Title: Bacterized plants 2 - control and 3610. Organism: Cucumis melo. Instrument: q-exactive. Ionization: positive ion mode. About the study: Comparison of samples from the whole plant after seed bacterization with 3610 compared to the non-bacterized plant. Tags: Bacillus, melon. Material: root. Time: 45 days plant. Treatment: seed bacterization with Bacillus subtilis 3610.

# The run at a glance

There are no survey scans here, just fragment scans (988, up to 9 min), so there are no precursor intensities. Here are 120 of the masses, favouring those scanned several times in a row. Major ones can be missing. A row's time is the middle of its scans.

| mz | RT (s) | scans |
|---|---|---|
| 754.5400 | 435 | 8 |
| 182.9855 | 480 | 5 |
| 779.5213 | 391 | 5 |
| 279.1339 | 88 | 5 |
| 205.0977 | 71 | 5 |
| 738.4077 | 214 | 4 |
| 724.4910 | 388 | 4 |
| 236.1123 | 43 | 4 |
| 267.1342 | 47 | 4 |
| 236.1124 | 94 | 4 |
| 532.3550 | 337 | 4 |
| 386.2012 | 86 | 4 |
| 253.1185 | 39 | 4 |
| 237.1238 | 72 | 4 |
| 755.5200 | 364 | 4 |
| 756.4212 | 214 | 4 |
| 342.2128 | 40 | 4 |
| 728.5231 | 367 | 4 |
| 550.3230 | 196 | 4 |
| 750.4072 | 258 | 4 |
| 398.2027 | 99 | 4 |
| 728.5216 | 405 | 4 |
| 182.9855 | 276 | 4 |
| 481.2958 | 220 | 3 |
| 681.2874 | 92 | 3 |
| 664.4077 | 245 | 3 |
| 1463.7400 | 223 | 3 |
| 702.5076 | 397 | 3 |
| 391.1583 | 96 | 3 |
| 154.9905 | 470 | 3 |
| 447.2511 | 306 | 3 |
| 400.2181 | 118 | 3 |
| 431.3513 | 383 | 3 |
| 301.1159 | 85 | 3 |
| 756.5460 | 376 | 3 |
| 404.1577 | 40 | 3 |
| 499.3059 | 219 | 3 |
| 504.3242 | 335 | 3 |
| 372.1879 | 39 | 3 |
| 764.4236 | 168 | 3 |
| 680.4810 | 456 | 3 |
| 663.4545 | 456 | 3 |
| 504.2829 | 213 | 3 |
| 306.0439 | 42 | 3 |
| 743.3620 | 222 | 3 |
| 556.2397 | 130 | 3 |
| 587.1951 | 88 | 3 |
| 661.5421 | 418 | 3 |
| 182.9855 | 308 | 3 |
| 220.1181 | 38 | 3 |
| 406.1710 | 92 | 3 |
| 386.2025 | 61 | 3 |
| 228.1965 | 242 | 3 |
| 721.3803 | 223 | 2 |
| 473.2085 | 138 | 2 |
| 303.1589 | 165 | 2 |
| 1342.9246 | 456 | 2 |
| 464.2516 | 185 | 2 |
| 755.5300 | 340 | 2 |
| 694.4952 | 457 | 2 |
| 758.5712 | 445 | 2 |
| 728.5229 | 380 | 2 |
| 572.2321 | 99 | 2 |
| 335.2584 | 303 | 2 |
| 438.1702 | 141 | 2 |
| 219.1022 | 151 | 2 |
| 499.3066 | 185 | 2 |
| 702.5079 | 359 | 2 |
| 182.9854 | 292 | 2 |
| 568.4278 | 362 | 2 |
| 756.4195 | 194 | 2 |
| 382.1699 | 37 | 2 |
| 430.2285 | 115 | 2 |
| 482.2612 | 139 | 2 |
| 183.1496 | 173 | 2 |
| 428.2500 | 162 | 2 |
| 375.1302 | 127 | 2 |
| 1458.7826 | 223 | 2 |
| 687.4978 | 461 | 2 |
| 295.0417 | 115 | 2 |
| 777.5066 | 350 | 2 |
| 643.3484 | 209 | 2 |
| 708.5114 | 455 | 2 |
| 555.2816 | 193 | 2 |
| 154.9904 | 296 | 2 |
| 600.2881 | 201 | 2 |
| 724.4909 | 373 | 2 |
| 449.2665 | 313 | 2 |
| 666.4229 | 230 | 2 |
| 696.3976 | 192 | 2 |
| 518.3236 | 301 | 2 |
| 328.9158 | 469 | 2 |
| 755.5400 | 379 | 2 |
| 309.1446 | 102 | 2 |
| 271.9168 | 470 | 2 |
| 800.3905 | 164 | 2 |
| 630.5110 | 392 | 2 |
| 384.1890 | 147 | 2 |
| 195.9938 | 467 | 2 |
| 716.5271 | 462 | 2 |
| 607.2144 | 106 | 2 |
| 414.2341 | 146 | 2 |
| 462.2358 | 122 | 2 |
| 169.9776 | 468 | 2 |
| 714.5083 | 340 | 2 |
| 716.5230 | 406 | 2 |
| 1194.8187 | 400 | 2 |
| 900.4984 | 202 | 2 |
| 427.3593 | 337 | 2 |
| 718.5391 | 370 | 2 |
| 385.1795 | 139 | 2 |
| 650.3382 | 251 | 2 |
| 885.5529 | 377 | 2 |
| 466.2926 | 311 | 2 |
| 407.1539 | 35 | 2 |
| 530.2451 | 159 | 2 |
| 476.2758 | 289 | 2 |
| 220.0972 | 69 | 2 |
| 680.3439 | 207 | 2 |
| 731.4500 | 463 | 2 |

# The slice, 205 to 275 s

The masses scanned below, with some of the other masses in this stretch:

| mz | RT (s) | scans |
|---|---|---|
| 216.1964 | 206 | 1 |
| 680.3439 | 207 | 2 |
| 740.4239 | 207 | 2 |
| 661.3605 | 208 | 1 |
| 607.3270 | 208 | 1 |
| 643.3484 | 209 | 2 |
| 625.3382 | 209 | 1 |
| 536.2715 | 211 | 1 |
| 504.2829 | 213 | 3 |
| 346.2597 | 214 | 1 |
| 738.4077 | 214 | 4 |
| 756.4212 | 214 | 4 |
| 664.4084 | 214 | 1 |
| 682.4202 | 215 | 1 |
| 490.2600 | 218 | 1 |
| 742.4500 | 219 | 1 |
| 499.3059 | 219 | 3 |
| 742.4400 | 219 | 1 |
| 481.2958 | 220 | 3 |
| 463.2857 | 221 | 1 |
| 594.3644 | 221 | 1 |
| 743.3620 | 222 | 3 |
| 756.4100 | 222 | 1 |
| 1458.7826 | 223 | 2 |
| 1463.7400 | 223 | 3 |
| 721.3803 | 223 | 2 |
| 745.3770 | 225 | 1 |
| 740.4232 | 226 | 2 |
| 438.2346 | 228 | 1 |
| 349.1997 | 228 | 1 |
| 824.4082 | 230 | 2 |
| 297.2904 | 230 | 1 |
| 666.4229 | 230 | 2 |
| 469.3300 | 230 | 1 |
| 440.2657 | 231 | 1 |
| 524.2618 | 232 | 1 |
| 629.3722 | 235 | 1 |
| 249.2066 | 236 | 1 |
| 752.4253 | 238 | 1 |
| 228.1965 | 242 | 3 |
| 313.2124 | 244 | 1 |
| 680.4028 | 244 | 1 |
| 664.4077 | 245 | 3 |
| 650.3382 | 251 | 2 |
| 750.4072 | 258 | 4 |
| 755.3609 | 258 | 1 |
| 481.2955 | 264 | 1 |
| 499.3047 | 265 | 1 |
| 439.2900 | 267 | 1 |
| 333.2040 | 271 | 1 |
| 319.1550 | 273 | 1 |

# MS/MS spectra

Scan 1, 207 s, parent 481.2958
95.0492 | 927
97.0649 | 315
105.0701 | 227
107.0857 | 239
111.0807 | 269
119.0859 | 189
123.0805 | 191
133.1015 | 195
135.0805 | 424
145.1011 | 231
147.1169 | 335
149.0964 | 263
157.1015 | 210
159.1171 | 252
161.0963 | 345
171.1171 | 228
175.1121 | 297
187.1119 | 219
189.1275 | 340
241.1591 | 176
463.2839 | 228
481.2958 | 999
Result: Ion formula C30H41O5+; adduct and structure open. May be an in-source fragment. Estimated probability 1.00.
Peak formulas, by exact mass: 95.0492 = C6H7O+ | 97.0649 = C6H9O+ | 105.0701 = C8H9+ | 107.0857 = C8H11+ | 111.0807 = C7H11O+ | 119.0859 = C9H11+ | 123.0805 = C8H11O+ | 133.1015 = C10H13+ | 135.0805 = C9H11O+ | 145.1011 = C11H13+ | 147.1169 = C11H15+ | 149.0964 = C10H13O+ | 157.1015 = C12H13+ | 159.1171 = C12H15+ | 161.0963 = C11H13O+ | 171.1171 = C13H15+ | 175.1121 = C12H15O+ | 187.1119 = C13H15O+ | 189.1275 = C13H17O+ | 241.1591 = C17H21O+ | 463.2839 = C30H39O4+ loss of H2O | 481.2958 = C30H41O5+ (precursor)

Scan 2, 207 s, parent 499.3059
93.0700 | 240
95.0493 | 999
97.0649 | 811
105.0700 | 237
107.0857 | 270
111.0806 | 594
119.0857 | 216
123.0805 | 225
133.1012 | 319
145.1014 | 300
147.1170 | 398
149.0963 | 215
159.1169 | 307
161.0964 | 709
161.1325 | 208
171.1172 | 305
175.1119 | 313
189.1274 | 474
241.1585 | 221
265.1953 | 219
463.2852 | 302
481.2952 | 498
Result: Ion formula C30H43O6+; adduct and structure open. Estimated probability 1.00.
Peak formulas, by exact mass: 93.0700 = C7H9+ | 95.0493 = C6H7O+ | 97.0649 = C6H9O+ | 105.0700 = C8H9+ | 107.0857 = C8H11+ | 111.0806 = C7H11O+ | 119.0857 = C9H11+ | 123.0805 = C8H11O+ | 133.1012 = C10H13+ | 145.1014 = C11H13+ | 147.1170 = C11H15+ | 149.0963 = C10H13O+ | 159.1169 = C12H15+ | 161.0964 = C11H13O+ | 161.1325 = C12H17+ | 171.1172 = C13H15+ | 175.1119 = C12H15O+ | 189.1274 = C13H17O+ | 241.1585 = C17H21O+ | 265.1953 = C20H25+ | 463.2852 = C30H39O4+ loss of 2 H2O | 481.2952 = C30H41O5+ loss of H2O

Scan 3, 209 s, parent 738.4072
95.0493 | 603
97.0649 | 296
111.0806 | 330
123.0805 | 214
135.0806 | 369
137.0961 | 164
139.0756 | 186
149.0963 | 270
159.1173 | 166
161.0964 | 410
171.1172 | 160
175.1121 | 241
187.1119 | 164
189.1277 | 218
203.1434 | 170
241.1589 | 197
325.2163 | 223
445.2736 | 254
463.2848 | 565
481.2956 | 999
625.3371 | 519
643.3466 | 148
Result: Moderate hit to Cucurbitacin B 2-O-beta-D-glucoside, CC(=O)OC(C)(C)C=CC(=O)C(C)(O)C1C(O)CC2(C)C3CC=C4C(CC(OC5OC(CO)C(O)C(O)C5O)C(=O)C4(C)C)C3(C)C(=O)CC12C; C38H56O13 as [M+NH4]+. The formula is firmer than the structure.
Peak formulas, by exact mass: 95.0493 = C6H7O+ | 97.0649 = C6H9O+ | 111.0806 = C7H11O+ | 123.0805 = C8H11O+ | 135.0806 = C9H11O+ | 137.0961 = C9H13O+ | 139.0756 = C8H11O2+ | 149.0963 = C10H13O+ | 159.1173 = C12H15+ | 161.0964 = C11H13O+ | 171.1172 = C13H15+ | 175.1121 = C12H15O+ | 187.1119 = C13H15O+ | 189.1277 = C13H17O+ | 203.1434 = C14H19O+ | 241.1589 = C17H21O+ | 325.2163 = C22H29O2+ | 481.2956 = C30H41O5+

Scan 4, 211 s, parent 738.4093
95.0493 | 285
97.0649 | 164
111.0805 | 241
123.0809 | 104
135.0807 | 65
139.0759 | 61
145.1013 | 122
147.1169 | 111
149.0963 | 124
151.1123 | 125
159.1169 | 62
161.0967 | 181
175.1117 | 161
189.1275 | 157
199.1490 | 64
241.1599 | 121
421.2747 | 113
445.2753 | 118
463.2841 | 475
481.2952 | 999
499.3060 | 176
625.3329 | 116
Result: Formula C38H56O13, ion [M+NH4]+. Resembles Cucurbitacin B 2-O-beta-D-glucoside (CC(=O)OC(C)(C)C=CC(=O)C(C)(O)C1C(O)CC2(C)C3CC=C4C(CC(OC5OC(CO)C(O)C(O)C5O)C(=O)C4(C)C)C3(C)C(=O)CC12C) but not peak for peak; possibly an isomer.
Peak formulas, by exact mass: 95.0493 = C6H7O+ | 97.0649 = C6H9O+ | 111.0805 = C7H11O+ | 123.0809 = C8H11O+ | 135.0807 = C9H11O+ | 139.0759 = C8H11O2+ | 145.1013 = C11H13+ | 147.1169 = C11H15+ | 149.0963 = C10H13O+ | 151.1123 = C10H15O+ | 159.1169 = C12H15+ | 161.0967 = C11H13O+ | 175.1117 = C12H15O+ | 189.1275 = C13H17O+ | 199.1490 = C15H19+ | 241.1599 = C17H21O+ | 421.2747 = C28H37O3+ | 481.2952 = C30H41O5+

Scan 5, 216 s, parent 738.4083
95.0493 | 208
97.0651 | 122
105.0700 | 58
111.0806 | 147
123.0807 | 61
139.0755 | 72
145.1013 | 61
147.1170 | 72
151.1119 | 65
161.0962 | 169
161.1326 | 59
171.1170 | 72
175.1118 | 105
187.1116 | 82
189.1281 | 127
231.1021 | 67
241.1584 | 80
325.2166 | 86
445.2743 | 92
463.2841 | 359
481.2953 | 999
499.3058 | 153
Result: Level 3: C38H56O13 | [M+NH4]+ | Cucurbitacin B 2-O-beta-D-glucoside or isomer | CC(=O)OC(C)(C)C=CC(=O)C(C)(O)C1C(O)CC2(C)C3CC=C4C(CC(OC5OC(CO)C(O)C(O)C5O)C(=O)C4(C)C)C3(C)C(=O)CC12C.
Peak formulas, by exact mass: 95.0493 = C6H7O+ | 97.0651 = C6H9O+ | 111.0806 = C7H11O+ | 123.0807 = C8H11O+ | 139.0755 = C8H11O2+ | 145.1013 = C11H13+ | 147.1170 = C11H15+ | 151.1119 = C10H15O+ | 161.0962 = C11H13O+ | 161.1326 = C12H17+ | 171.1170 = C13H15+ | 175.1118 = C12H15O+ | 187.1116 = C13H15O+ | 189.1281 = C13H17O+ | 231.1021 = C14H15O3+ | 241.1584 = C17H21O+ | 325.2166 = C22H29O2+ | 481.2953 = C30H41O5+

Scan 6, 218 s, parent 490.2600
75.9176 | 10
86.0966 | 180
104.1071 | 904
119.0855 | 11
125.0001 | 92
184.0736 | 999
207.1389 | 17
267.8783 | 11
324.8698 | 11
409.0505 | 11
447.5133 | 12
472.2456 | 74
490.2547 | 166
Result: Tentative formulas, best first: C25H41NNaO5S+, score 0.10. Fragments with one fitting formula: 104.1071 C5H14NO+, 86.0966 C5H12N+.

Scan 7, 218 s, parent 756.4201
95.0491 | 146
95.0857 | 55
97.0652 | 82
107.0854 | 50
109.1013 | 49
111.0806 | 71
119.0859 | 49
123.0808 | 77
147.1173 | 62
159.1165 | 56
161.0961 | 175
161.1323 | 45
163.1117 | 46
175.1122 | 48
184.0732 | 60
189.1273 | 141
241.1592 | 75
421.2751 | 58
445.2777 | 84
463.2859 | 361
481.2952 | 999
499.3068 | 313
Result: Level 3: related to the [M+NH4]+ ion of Cucurbitacin B 2-O-beta-D-glucoside, CC(=O)OC(C)(C)C=CC(=O)C(C)(O)C1C(O)CC2(C)C3CC=C4C(CC(OC5OC(CO)C(O)C(O)C5O)C(=O)C4(C)C)C3(C)C(=O)CC12C, with +H2O (+18.0106 Da). Ion formula C38H62NO14+. The formula is firmer than the structure.
Peak formulas, by exact mass: 95.0491 = C6H7O+ | 95.0857 = C7H11+ | 97.0652 = C6H9O+ | 107.0854 = C8H11+ | 109.1013 = C8H13+ | 111.0806 = C7H11O+ | 119.0859 = C9H11+ | 123.0808 = C8H11O+ | 147.1173 = C11H15+ | 159.1165 = C12H15+ | 161.0961 = C11H13O+ | 161.1323 = C12H17+ | 163.1117 = C11H15O+ | 175.1122 = C12H15O+ | 189.1273 = C13H17O+ | 241.1592 = C17H21O+ | 499.3068 = C30H43O6+

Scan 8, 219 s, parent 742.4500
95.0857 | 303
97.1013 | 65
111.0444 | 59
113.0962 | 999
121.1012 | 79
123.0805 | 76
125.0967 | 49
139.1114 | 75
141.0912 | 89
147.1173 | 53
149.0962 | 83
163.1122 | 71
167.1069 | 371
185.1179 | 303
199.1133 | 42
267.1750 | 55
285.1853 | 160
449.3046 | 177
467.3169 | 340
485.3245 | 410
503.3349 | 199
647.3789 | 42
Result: Fragments with one fitting formula: 163.1122 C11H15O+, 149.0962 C10H13O+, 147.1173 C11H15+, 141.0912 C8H13O2+, 123.0805 C8H11O+, 121.1012 C9H13+, 113.0962 C7H13O+, 111.0444 C6H7O2+, 97.1013 C7H13+, 95.0857 C7H11+.

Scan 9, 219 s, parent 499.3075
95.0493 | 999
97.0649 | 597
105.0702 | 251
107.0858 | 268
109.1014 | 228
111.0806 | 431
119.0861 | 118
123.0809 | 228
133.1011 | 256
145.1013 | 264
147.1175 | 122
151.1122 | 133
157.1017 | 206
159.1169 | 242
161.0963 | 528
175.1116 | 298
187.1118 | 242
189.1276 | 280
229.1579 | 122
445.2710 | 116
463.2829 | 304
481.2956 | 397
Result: Ion formula C30H43O6+; adduct and structure open. Estimated probability 1.00.
Peak formulas, by exact mass: 95.0493 = C6H7O+ | 97.0649 = C6H9O+ | 105.0702 = C8H9+ | 107.0858 = C8H11+ | 109.1014 = C8H13+ | 111.0806 = C7H11O+ | 119.0861 = C9H11+ | 123.0809 = C8H11O+ | 133.1011 = C10H13+ | 145.1013 = C11H13+ | 147.1175 = C11H15+ | 151.1122 = C10H15O+ | 157.1017 = C12H13+ | 159.1169 = C12H15+ | 161.0963 = C11H13O+ | 175.1116 = C12H15O+ | 187.1118 = C13H15O+ | 189.1276 = C13H17O+ | 229.1579 = C16H21O+ | 463.2829 = C30H39O4+ loss of 2 H2O | 481.2956 = C30H41O5+ loss of H2O

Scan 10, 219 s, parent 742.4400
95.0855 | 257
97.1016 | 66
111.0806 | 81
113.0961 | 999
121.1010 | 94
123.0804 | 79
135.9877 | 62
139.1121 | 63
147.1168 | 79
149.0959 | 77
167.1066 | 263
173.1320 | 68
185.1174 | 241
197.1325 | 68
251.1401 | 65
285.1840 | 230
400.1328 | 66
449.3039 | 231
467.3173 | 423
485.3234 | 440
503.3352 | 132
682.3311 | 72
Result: Fragments with one fitting formula: 173.1320 C13H17+, 147.1168 C11H15+, 139.1121 C9H15O+, 123.0804 C8H11O+, 121.1010 C9H13+, 113.0961 C7H13O+, 111.0806 C7H11O+, 97.1016 C7H13+, 95.0855 C7H11+.

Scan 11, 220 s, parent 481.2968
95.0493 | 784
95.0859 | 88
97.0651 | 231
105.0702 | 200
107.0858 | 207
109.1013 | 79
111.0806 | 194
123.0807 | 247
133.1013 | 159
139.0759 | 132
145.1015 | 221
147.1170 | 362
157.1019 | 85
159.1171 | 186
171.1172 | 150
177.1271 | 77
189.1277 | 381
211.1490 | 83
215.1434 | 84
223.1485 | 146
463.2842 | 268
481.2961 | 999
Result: Ion formula C30H41O5+; adduct and structure open. Estimated probability 1.00.
Peak formulas, by exact mass: 95.0493 = C6H7O+ | 95.0859 = C7H11+ | 97.0651 = C6H9O+ | 105.0702 = C8H9+ | 107.0858 = C8H11+ | 109.1013 = C8H13+ | 111.0806 = C7H11O+ | 123.0807 = C8H11O+ | 133.1013 = C10H13+ | 139.0759 = C8H11O2+ | 145.1015 = C11H13+ | 147.1170 = C11H15+ | 157.1019 = C12H13+ | 159.1171 = C12H15+ | 171.1172 = C13H15+ | 177.1271 = C12H17O+ | 189.1277 = C13H17O+ | 211.1490 = C16H19+ | 215.1434 = C15H19O+ | 223.1485 = C17H19+ | 463.2842 = C30H39O4+ loss of H2O | 481.2961 = C30H41O5+ (precursor)

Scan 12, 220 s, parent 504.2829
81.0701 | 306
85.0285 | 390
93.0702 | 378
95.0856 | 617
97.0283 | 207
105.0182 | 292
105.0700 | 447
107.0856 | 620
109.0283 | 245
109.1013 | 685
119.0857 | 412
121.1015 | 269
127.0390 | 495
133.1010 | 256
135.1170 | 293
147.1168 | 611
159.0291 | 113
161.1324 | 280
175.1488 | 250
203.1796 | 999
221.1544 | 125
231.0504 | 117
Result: C24H42NO10+; most likely C24H38O10 as [M+NH4]+. No structure assigned. Estimated probability 0.99.
Peak formulas, by exact mass: 81.0701 = C6H9+ | 85.0285 = C4H5O2+ | 93.0702 = C7H9+ | 95.0856 = C7H11+ | 97.0283 = C5H5O2+ | 105.0182 = C3H5O4+ | 105.0700 = C8H9+ | 107.0856 = C8H11+ | 109.0283 = C6H5O2+ | 109.1013 = C8H13+ | 119.0857 = C9H11+ | 121.1015 = C9H13+ | 127.0390 = C6H7O3+ | 133.1010 = C10H13+ | 135.1170 = C10H15+ | 147.1168 = C11H15+ | 159.0291 = C6H7O5+ | 161.1324 = C12H17+ | 175.1488 = C13H19+ | 203.1796 = C15H23+ | 221.1544 = C14H21O2+ | 231.0504 = C9H11O7+

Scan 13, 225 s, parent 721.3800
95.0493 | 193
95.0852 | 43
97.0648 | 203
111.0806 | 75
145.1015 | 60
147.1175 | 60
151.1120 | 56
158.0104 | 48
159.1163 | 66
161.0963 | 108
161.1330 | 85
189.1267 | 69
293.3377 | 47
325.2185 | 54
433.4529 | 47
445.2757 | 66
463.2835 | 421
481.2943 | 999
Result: C38H56O13, [M+H]+: Cucurbitacin B 2-O-beta-D-glucoside or an isomer (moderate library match). CC(=O)OC(C)(C)C=CC(=O)C(C)(O)C1C(O)CC2(C)C3CC=C4C(CC(OC5OC(CO)C(O)C(O)C5O)C(=O)C4(C)C)C3(C)C(=O)CC12C.
Peak formulas, by exact mass: 95.0493 = C6H7O+ | 97.0648 = C6H9O+ | 151.1120 = C10H15O+ | 161.0963 = C11H13O+ | 463.2835 = C30H39O4+ | 481.2943 = C30H41O5+

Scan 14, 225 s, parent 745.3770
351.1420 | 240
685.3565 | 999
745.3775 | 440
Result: Likely Arvenin II, CC(=O)OC(C)(C)CCC(=O)C(C)(O)C1C(O)CC2(C)C3CC=C4C(CC(OC5OC(CO)C(O)C(O)C5O)C(=O)C4(C)C)C3(C)C(=O)CC12C or a close isomer (C38H58O13, [M+Na]+). Estimated probability 0.79. Likely class: Steroids and steroid derivatives.
Ranked candidates for C38H58O13 [M+Na]+: 0.45 Arvenin II, CC(=O)OC(C)(C)CCC(=O)C(C)(O)C1C(O)CC2(C)C3CC=C4C(CC(OC5OC(CO)C(O)C(O)C5O)C(=O)C4(C)C)C3(C)C(=O)CC12C | 0.55 other
Peak formulas, by exact mass: 351.1420 = C16H24NaO7+ | 685.3565 = C36H54NaO11+ loss of C2H4O2 | 745.3775 = C38H58NaO13+ (precursor)

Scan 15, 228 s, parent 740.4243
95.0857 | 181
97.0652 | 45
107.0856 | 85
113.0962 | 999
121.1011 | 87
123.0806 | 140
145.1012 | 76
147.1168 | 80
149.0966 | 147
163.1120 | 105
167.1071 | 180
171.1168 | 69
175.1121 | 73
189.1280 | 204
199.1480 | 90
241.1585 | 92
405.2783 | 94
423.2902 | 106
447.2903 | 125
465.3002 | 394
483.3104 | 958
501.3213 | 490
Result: Comes out with scan 14, and together they fit one molecule, C38H58O13, as [M+Na]+ there and [M+NH4]+ here. That would make the ion C38H62NO13+.
Ranked candidates for C38H58O13 [M+NH4]+: 0.26 Arvenin II, CC(=O)OC(C)(C)CCC(=O)C(C)(O)C1C(O)CC2(C)C3CC=C4C(CC(OC5OC(CO)C(O)C(O)C5O)C(=O)C4(C)C)C3(C)C(=O)CC12C | 0.74 other
Peak formulas, by exact mass: 95.0857 = C7H11+ | 97.0652 = C6H9O+ | 107.0856 = C8H11+ | 113.0962 = C7H13O+ | 121.1011 = C9H13+ | 123.0806 = C8H11O+ | 145.1012 = C11H13+ | 147.1168 = C11H15+ | 149.0966 = C10H13O+ | 163.1120 = C11H15O+ | 167.1071 = C10H15O2+ | 171.1168 = C13H15+ | 175.1121 = C12H15O+ | 189.1280 = C13H17O+ | 199.1480 = C15H19+ | 241.1585 = C17H21O+ | 405.2783 = C28H37O2+ | 423.2902 = C28H39O3+ | 483.3104 = C30H43O5+ | 501.3213 = C30H45O6+

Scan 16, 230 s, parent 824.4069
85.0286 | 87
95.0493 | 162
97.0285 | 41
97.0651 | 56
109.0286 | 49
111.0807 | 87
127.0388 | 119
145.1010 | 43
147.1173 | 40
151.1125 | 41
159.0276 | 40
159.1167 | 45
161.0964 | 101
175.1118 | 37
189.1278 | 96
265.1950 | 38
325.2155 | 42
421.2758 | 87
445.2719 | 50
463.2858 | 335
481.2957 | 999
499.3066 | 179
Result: C41H62NO16+; most likely C41H58O16 as [M+NH4]+. No structure assigned. Estimated probability 0.98.
Ranked candidates for C41H58O16 [M+NH4]+: 0.21 CC(=O)OC(C)(C)C=CC(=O)C(C)(O)C1C(O)CC2(C)C3CC=C4C(CC(OC5OC(COC(=O)CC(=O)O)C(O)C(O)C5O)C(=O)C4(C)C)C3(C)C(=O)CC12C (in silico) | 0.79 other
Peak formulas, by exact mass: 85.0286 = C4H5O2+ | 95.0493 = C6H7O+ | 97.0285 = C5H5O2+ | 97.0651 = C6H9O+ | 109.0286 = C6H5O2+ | 111.0807 = C7H11O+ | 127.0388 = C6H7O3+ | 145.1010 = C11H13+ | 151.1125 = C10H15O+ | 159.1167 = C12H15+ | 161.0964 = C11H13O+ | 189.1278 = C13H17O+ | 325.2155 = C22H29O2+ | 421.2758 = C28H37O3+ | 463.2858 = C30H39O4+ | 481.2957 = C30H41O5+ | 499.3066 = C30H43O6+

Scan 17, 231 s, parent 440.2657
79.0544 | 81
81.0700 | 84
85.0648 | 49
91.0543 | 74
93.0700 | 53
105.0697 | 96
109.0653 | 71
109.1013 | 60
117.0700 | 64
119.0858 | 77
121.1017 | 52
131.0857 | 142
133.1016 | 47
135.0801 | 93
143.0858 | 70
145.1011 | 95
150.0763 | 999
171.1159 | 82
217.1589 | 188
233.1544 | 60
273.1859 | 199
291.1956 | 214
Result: Tentative formulas, best first: C23H38NO7+, score 0.76. If C23H38NO7+: fragment formulas: 291.1956 C18H27O3+, 273.1859 C18H25O2+, 233.1544 C15H21O2+, 217.1589 C15H21O+, 150.0763 C5H12NO4+, 145.1011 C11H13+, 143.0858 C11H11+, 135.0801 C9H11O+, 133.1016 C10H13+, 131.0857 C10H11+, 121.1017 C9H13+, 119.0858 C9H11+, 117.0700 C9H9+, 109.1013 C8H13+, 109.0653 C7H9O+, 105.0697 C8H9+, 93.0700 C7H9+, 91.0543 C7H7+, 85.0648 C5H9O+, 81.0700 C6H9+, 79.0544 C6H7+.

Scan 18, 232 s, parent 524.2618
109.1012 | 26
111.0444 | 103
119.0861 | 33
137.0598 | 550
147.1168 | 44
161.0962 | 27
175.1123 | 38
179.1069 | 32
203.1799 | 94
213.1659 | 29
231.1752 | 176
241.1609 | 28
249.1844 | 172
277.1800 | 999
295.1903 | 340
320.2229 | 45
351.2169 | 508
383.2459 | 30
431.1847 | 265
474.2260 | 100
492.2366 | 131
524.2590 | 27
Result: Losses from the precursor: CH4O to 492.2366. Fragments with one fitting formula: 111.0444 C6H7O2+.

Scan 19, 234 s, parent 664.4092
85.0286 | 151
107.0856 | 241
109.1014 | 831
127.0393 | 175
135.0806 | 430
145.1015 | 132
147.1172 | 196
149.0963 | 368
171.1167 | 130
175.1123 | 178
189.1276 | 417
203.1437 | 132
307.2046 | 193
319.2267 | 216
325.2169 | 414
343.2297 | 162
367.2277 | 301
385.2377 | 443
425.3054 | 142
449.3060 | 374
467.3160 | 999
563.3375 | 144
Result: C36H58NO10+; most likely C36H54O10 as [M+NH4]+. No structure assigned. Estimated probability 0.92. Likely class: Steroids and steroid derivatives.
Ranked candidates for C36H54O10 [M+NH4]+: 0.12 CC(C)=CC1CC(C)(O)C2C(CC3(C)C4CC=C5C(CC(OC6OC(CO)C(O)C(O)C6O)C(=O)C5(C)C)C4(C)C(=O)CC23C)O1 (in silico) | 0.88 other
Peak formulas, by exact mass: 85.0286 = C4H5O2+ | 107.0856 = C8H11+ | 109.1014 = C8H13+ | 127.0393 = C6H7O3+ | 135.0806 = C9H11O+ | 145.1015 = C11H13+ | 147.1172 = C11H15+ | 149.0963 = C10H13O+ | 171.1167 = C13H15+ | 175.1123 = C12H15O+ | 189.1276 = C13H17O+ | 203.1437 = C14H19O+ | 307.2046 = C22H27O+ | 319.2267 = C20H31O3+ | 325.2169 = C22H29O2+ | 343.2297 = C25H29N+• | 367.2277 = C24H31O3+ | 385.2377 = C24H33O4+ | 425.3054 = C28H41O3+ | 467.3160 = C30H43O4+ | 563.3375 = C35H47O6+

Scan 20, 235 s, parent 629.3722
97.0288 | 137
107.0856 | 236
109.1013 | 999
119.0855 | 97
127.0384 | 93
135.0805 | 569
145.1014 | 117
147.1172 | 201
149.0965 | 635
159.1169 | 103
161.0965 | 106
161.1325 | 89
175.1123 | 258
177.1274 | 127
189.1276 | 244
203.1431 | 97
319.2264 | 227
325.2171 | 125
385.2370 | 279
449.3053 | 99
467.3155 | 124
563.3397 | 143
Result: Tentative composition C36H53O9+. Estimated probability 0.78.
Peak formulas, by exact mass: 97.0288 = C5H5O2+ | 107.0856 = C8H11+ | 109.1013 = C8H13+ | 119.0855 = C9H11+ | 127.0384 = C6H7O3+ | 135.0805 = C9H11O+ | 145.1014 = C11H13+ | 147.1172 = C11H15+ | 149.0965 = C10H13O+ | 159.1169 = C12H15+ | 161.0965 = C11H13O+ | 161.1325 = C12H17+ | 175.1123 = C12H15O+ | 177.1274 = C12H17O+ | 189.1276 = C13H17O+ | 203.1431 = C14H19O+ | 319.2264 = C20H31O3+ | 325.2171 = C22H29O2+ | 385.2370 = C24H33O4+ | 449.3053 = C30H41O3+ | 467.3155 = C30H43O4+ | 563.3397 = C35H47O6+

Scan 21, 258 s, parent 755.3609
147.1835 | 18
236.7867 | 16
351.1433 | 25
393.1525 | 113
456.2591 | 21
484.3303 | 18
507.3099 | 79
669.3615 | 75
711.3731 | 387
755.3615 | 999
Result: C39H56NaO13+; most likely C39H56O13 as [M+Na]+. No structure assigned. Estimated probability 0.80.
Ranked candidates for C39H56O13 [M+Na]+: 0.12 CC(C)=CC1CC(C)(O)C2C(CC3(C)C4CC=C5C(CC(OC6OC(COC(=O)CC(=O)O)C(O)C(O)C6O)C(=O)C5(C)C)C4(C)C(=O)CC23C)O1 (in silico) | 0.88 other
Peak formulas, by exact mass: 393.1525 = C18H26NaO8+ | 669.3615 = C36H54NaO10+ loss of C3H2O3 | 711.3731 = C38H56NaO11+ loss of CO2 | 755.3615 = C39H56NaO13+ (precursor)

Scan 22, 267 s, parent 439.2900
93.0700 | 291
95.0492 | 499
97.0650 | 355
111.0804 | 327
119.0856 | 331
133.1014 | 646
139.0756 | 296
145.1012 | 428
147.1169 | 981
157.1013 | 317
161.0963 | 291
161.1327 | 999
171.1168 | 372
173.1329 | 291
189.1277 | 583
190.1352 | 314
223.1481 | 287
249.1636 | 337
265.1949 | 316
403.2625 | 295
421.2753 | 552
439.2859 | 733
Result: Tentative formulas, best first: C21H43O9+, score 0.28. Fragments with one fitting formula: 173.1329 C13H17+, 171.1168 C13H15+, 161.1327 C12H17+, 157.1013 C12H13+, 147.1169 C11H15+, 145.1012 C11H13+, 133.1014 C10H13+, 119.0856 C9H11+, 111.0804 C7H11O+, 97.0650 C6H9O+, 95.0492 C6H7O+, 93.0700 C7H9+.

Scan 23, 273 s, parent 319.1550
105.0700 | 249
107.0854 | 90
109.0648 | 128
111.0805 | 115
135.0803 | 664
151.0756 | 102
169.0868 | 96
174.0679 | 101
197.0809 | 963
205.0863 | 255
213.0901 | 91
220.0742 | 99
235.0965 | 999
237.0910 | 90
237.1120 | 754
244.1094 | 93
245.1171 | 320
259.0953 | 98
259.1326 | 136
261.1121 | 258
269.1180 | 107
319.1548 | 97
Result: C18H23O5+; most likely C18H22O5 as [M+H]+. No structure assigned. Estimated probability 0.74.
Peak formulas, by exact mass: 105.0700 = C8H9+ | 107.0854 = C8H11+ | 109.0648 = C7H9O+ | 111.0805 = C7H11O+ | 135.0803 = C9H11O+ | 151.0756 = C9H11O2+ | 169.0868 = C9H13O3+ | 174.0679 = C11H10O2+• | 197.0809 = C10H13O4+ | 205.0863 = C12H13O3+ | 235.0965 = C13H15O4+ loss of C5H8O | 237.0910 = C16H13O2+ | 237.1120 = C13H17O4+ loss of C5H6O | 245.1171 = C15H17O3+ loss of C3H6O2 | 259.1326 = C16H19O3+ loss of C2H4O2 | 261.1121 = C15H17O4+ loss of C3H6O | 269.1180 = C17H17O3+ | 319.1548 = C18H23O5+ (precursor)

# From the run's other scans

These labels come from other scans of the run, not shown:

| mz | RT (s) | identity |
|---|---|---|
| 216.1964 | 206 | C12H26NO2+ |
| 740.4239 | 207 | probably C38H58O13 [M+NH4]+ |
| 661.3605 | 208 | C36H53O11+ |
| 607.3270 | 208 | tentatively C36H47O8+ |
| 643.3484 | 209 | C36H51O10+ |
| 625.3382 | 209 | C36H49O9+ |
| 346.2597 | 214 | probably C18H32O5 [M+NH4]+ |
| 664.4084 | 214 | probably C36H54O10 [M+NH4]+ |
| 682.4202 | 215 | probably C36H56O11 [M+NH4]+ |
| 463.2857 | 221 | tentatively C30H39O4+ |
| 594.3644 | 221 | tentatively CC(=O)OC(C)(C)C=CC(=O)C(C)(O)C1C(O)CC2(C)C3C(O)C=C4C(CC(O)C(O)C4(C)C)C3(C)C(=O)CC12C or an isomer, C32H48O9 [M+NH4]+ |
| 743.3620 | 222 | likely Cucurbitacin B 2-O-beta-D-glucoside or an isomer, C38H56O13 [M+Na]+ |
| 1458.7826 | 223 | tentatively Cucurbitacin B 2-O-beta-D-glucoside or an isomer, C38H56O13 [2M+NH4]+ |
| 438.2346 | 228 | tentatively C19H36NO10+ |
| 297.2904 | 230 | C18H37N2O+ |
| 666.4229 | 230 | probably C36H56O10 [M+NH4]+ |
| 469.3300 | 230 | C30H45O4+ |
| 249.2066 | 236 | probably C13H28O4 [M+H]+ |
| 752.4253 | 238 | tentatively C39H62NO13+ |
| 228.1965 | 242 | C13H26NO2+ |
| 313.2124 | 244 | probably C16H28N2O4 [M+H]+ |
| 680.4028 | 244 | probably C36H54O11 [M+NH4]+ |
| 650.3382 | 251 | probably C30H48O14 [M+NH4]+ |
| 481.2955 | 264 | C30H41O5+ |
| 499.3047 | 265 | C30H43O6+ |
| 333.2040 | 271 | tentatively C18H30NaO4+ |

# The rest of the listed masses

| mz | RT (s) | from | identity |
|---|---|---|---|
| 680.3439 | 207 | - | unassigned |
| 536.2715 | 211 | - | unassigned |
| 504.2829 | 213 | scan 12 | probably C24H38O10 [M+NH4]+ |
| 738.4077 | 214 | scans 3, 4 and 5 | tentatively Cucurbitacin B 2-O-beta-D-glucoside or an isomer, C38H56O13 [M+NH4]+ |
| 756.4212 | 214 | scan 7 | C38H62NO14+ |
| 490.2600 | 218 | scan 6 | unassigned |
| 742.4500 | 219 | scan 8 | unassigned |
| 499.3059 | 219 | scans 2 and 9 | C30H43O6+ |
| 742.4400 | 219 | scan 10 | unassigned |
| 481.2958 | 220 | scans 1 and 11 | C30H41O5+ |
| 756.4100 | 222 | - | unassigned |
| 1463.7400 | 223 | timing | probably [2M+Na]+ of the molecule that gives 743.3620 (likely Cucurbitacin B 2-O-beta-D-glucoside or an isomer) |
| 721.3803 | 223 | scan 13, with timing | probably [M+H]+ of the molecule that gives 743.3620 (likely Cucurbitacin B 2-O-beta-D-glucoside or an isomer) |
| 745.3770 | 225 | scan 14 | likely Arvenin II or an isomer, C38H58O13 [M+Na]+ |
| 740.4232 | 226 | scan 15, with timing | probably [M+NH4]+ of the molecule that gives 745.3770 (likely Arvenin II or an isomer) |
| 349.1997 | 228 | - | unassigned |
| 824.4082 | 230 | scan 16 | probably C41H58O16 [M+NH4]+ |
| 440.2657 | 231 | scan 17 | unassigned |
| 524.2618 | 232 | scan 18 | unassigned |
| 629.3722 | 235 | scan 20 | tentatively C36H53O9+ |
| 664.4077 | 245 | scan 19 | probably C36H54O10 [M+NH4]+ |
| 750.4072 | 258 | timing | probably [M+NH4]+ of the molecule that gives 755.3609 (C39H56O13) |
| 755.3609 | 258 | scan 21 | probably C39H56O13 [M+Na]+ |
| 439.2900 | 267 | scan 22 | unassigned |
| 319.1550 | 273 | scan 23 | probably C18H22O5 [M+H]+ |

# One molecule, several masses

- At 222 s, 3 masses probably come from one molecule, likely Cucurbitacin B 2-O-beta-D-glucoside or an isomer (C38H56O13): 743.3620 [M+Na]+, 721.3803 [M+H]+ and 1463.7400 [2M+Na]+.
- At 225 s, 2 masses probably come from one molecule, likely Arvenin II or an isomer (C38H58O13): 745.3770 [M+Na]+ and 740.4232 [M+NH4]+.
- At 258 s, 2 masses probably come from one molecule, C39H56O13: 755.3609 [M+Na]+ and 750.4072 [M+NH4]+.